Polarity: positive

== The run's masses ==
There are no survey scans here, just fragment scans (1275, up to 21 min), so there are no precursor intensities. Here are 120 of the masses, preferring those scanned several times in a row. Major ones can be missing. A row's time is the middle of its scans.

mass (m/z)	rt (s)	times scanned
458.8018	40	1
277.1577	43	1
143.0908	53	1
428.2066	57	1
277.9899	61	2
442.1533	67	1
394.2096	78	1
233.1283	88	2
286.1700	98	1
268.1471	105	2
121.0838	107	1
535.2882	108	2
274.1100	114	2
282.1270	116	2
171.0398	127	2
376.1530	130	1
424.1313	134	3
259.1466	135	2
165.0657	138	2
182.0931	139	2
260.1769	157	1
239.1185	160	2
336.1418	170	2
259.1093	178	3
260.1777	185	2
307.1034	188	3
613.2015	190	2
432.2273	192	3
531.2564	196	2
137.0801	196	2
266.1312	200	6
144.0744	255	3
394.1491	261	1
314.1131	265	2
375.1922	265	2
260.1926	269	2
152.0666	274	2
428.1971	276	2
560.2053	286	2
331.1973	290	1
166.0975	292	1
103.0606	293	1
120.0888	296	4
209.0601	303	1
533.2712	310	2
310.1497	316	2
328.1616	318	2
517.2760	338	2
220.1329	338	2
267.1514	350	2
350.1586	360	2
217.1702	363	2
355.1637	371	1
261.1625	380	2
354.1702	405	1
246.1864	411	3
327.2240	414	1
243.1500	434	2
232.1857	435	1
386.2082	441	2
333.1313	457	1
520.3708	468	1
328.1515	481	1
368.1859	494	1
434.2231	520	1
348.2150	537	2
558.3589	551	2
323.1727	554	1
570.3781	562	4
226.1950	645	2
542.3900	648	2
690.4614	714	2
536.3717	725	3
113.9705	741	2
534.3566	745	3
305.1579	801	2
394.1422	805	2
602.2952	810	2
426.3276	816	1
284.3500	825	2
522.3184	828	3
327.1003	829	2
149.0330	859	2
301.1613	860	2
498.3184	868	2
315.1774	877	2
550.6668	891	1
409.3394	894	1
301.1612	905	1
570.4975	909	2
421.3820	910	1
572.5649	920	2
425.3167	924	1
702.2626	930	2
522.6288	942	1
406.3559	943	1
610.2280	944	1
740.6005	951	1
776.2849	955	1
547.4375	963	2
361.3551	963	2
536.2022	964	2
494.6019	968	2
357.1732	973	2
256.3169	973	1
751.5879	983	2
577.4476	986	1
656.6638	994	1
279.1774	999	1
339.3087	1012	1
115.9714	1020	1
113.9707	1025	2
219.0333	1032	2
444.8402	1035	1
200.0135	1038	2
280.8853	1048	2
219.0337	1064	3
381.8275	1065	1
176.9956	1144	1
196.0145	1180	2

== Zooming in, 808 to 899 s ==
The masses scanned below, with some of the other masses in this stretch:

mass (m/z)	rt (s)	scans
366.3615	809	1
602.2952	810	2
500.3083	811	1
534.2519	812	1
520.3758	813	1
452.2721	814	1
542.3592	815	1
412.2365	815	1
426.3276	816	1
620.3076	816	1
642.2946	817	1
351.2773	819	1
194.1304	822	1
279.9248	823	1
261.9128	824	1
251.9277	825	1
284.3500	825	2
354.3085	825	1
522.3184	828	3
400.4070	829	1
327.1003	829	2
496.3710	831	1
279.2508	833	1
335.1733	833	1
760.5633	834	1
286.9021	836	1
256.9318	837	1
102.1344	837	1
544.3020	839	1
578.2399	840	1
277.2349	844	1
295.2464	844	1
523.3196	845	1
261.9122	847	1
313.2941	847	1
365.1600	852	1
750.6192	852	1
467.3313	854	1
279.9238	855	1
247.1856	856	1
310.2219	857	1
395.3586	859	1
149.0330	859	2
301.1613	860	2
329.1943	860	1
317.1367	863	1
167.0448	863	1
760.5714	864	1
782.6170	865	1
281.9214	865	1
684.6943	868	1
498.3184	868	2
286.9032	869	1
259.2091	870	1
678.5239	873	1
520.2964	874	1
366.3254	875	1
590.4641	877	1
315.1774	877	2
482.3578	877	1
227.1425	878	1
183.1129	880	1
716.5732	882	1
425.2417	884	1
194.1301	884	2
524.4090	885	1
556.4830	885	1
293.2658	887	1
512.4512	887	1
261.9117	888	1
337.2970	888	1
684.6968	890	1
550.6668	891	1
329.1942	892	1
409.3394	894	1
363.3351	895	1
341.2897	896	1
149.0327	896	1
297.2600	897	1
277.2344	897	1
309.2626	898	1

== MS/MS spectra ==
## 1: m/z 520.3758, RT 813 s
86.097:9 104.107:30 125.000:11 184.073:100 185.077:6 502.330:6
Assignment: Best ion formula, uncertain: C27H55NO6P+. This scan alone may not settle the call.

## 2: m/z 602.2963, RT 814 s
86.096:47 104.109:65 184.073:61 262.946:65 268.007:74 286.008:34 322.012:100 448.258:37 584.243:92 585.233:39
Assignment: Fragments with one fitting formula: 104.109 C5H14NO+, 86.096 C5H12N+. Commonly read as 104.109 (choline), though other structures fit.

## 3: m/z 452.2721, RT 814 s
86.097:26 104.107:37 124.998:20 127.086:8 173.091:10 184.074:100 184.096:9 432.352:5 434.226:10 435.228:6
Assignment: Fragments with one fitting formula: 104.107 C5H14NO+, 86.097 C5H12N+. Commonly read as 104.107 (choline), though other structures fit.

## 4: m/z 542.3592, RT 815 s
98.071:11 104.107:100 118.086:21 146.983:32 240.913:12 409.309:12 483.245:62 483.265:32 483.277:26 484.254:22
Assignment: Best ion formula, uncertain: C27H54NNaO6P+. This ion alone may not settle the call.

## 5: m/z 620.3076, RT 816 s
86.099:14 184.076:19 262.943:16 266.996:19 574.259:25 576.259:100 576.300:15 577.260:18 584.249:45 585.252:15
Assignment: Mass differences fit C2H6O to 574.259.

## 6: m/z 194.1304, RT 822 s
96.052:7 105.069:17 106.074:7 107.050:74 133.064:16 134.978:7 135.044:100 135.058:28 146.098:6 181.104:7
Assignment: Best ion formula, uncertain: C10H16N3O+. The call may need more than this one scan.

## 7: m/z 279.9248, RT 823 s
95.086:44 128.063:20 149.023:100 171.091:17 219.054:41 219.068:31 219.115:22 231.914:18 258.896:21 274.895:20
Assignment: No annotation.

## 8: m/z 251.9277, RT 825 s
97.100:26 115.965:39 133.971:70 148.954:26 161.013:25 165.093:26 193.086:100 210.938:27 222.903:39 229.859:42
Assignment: No annotation.

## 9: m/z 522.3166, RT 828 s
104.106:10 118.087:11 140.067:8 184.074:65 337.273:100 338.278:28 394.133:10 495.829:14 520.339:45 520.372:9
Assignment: Fragments with one fitting formula: 118.087 C5H12NO2+, 104.106 C5H14NO+.

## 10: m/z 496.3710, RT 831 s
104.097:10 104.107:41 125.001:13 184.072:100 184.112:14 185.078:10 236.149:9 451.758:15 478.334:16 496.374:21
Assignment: Fragments with one fitting formula: 104.107 C5H14NO+. Commonly read as 104.107 (choline), though other structures fit.

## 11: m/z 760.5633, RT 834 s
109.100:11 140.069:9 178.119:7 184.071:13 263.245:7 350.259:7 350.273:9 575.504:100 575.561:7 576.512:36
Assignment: Best ion formula, uncertain: C41H79NO9P+. This scan alone may not settle the call.

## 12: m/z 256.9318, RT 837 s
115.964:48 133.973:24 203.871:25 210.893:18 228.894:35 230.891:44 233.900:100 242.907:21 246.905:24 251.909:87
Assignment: Best ion formula, uncertain: C4H9Cl3O4P+. This scan alone may not settle the call. Much of the strong signal is not assigned to this ion.

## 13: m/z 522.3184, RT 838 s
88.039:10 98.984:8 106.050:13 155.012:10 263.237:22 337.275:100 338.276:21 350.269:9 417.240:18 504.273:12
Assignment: Fragments with one fitting formula: 106.050 C3H8NO3+, 88.039 C3H6NO2+.

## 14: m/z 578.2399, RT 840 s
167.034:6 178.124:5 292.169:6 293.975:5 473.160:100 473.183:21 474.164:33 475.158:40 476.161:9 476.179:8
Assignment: Formula candidates: C25H41NO12P+, score 0.10.

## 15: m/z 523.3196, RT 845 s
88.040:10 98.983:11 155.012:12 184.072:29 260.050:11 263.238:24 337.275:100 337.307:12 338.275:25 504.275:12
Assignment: Fragments with one fitting formula: 88.040 C3H6NO2+.

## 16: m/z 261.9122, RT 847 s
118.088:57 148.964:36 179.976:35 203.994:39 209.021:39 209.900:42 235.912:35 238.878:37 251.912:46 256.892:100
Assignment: No annotation.

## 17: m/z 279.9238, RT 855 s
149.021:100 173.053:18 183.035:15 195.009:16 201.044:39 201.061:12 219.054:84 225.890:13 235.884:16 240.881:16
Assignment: Mass differences fit 3 H2O to 225.890.

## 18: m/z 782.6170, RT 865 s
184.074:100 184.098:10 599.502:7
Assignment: Best ion formula, uncertain: C45H85NO7P+. This scan alone may not settle the call.

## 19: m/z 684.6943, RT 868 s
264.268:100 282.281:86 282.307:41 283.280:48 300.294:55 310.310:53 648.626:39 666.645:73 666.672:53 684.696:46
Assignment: Formula candidates: C43H90NO4+, score 0.31.

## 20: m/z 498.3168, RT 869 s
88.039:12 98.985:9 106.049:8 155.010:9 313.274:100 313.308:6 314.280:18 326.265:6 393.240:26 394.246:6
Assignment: Fragments with one fitting formula: 106.049 C3H8NO3+, 88.039 C3H6NO2+.

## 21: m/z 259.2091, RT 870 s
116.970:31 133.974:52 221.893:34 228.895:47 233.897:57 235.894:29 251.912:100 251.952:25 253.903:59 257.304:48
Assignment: Not annotated.

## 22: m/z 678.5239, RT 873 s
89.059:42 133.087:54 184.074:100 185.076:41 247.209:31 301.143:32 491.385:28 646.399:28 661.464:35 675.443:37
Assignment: Fragments with one fitting formula: 89.059 C4H9O2+. Commonly read as 89.059 (polyethylene glycol unit), though other structures fit.

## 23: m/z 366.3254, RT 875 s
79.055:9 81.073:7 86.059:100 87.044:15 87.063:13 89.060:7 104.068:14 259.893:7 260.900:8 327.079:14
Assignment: Fragments with one fitting formula: 89.060 C4H9O2+, 87.044 C4H7O2+, 86.059 C4H8NO+, 79.055 C6H7+.

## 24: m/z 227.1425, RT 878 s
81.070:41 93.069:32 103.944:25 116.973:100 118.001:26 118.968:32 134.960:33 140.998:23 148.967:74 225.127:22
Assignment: No confident match or formula.

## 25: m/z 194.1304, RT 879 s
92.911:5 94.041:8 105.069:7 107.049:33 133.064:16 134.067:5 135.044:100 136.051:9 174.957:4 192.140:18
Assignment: Best ion formula, uncertain: C10H16N3O+. The call may need more than this one scan.

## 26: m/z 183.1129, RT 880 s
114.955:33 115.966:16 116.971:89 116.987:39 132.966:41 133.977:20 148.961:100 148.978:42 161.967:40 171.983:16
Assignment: No confident match or formula.

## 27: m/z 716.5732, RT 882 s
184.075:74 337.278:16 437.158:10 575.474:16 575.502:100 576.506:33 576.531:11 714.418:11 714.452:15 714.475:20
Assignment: Formula candidates: C40H78NO9+, score 0.22.

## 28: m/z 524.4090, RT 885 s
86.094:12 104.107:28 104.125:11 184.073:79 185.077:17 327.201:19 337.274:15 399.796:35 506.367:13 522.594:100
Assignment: C27H59NO6P+; most likely C27H58NO6P as [M+H]+. No structure assigned.

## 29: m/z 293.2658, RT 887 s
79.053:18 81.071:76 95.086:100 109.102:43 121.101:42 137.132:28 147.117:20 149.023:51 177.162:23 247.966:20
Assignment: Fragments with one fitting formula: 81.071 C6H9+.

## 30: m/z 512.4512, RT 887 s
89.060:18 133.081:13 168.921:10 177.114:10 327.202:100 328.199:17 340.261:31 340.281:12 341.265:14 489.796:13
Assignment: Best ion formula, uncertain: C34H58NO2+. Much of the strong signal is not assigned to this ion.

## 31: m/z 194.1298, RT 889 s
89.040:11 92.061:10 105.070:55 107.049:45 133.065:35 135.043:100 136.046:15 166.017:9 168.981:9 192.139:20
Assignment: Best ion formula, uncertain: C10H16N3O+. The call may need more than this one scan.
Ranked candidates for C10H15N3O [M+H]+: Guanoxyfen, N=C(N)NCCCOc1ccccc1 0.28 | N-[2-(1H-imidazol-5-yl)ethyl]-3-methylbut-2-enamide, CC(C)=CC(=O)NCCc1cnc[nH]1 0.06 | not listed 0.66

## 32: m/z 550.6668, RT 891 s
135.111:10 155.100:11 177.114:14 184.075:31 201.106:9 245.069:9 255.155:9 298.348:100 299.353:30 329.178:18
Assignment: Fragments with one fitting formula: 135.111 C5H15N2O2+.

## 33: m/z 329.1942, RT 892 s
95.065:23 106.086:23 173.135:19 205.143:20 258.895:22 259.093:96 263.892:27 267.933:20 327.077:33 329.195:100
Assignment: Fragments with one fitting formula: 106.086 C4H12NO2+.

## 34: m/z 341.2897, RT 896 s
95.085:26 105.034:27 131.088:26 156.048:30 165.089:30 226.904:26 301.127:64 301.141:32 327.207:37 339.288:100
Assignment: No confident match or formula.

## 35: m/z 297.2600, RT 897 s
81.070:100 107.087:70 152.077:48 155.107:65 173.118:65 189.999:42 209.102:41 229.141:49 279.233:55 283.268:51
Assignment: Fragments with one fitting formula: 107.087 C8H11+.

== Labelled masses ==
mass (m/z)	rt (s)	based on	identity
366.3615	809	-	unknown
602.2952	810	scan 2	unknown
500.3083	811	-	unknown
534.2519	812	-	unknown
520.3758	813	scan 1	tentatively C27H55NO6P+
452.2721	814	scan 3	unknown
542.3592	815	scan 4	tentatively C27H54NNaO6P+
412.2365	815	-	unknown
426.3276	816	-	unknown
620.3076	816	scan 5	unknown
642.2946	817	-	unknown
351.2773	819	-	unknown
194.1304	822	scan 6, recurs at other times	tentatively C10H16N3O+ (perhaps background, or a peak's tail)
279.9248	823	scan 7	unknown
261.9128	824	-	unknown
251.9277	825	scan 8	unknown
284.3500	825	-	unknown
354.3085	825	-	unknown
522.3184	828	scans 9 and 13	unknown
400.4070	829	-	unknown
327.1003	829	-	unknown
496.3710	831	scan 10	unknown
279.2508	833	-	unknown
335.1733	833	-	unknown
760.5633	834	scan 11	tentatively C41H79NO9P+
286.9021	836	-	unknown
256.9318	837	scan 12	tentatively C4H9Cl3O4P+ (the spectrum may be mixed)
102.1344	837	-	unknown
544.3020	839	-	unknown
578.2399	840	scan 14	unknown
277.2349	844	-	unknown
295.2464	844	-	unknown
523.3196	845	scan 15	unknown
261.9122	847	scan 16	unknown
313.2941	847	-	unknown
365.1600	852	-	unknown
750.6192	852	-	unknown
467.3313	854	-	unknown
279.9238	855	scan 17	unknown
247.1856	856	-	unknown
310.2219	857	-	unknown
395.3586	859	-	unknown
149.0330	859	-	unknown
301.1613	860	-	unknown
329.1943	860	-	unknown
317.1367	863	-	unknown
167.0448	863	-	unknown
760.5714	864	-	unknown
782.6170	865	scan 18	tentatively C45H85NO7P+
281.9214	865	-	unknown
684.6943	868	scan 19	unknown
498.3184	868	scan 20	unknown
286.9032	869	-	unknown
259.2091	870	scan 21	unknown
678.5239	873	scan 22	unknown
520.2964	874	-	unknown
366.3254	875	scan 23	unknown
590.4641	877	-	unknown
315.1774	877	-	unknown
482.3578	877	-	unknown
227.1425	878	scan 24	unknown
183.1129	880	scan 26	unknown
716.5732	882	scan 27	unknown
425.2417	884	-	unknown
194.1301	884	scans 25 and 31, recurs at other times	tentatively C10H16N3O+ (perhaps background, or a peak's tail)
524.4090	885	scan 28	probably C27H58NO6P [M+H]+
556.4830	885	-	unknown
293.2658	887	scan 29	unknown
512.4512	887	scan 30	tentatively C34H58NO2+ (the spectrum may be mixed)
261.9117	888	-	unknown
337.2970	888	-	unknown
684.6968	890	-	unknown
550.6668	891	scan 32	unknown
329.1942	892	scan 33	unknown
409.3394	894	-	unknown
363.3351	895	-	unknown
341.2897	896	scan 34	unknown
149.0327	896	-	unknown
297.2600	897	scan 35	unknown
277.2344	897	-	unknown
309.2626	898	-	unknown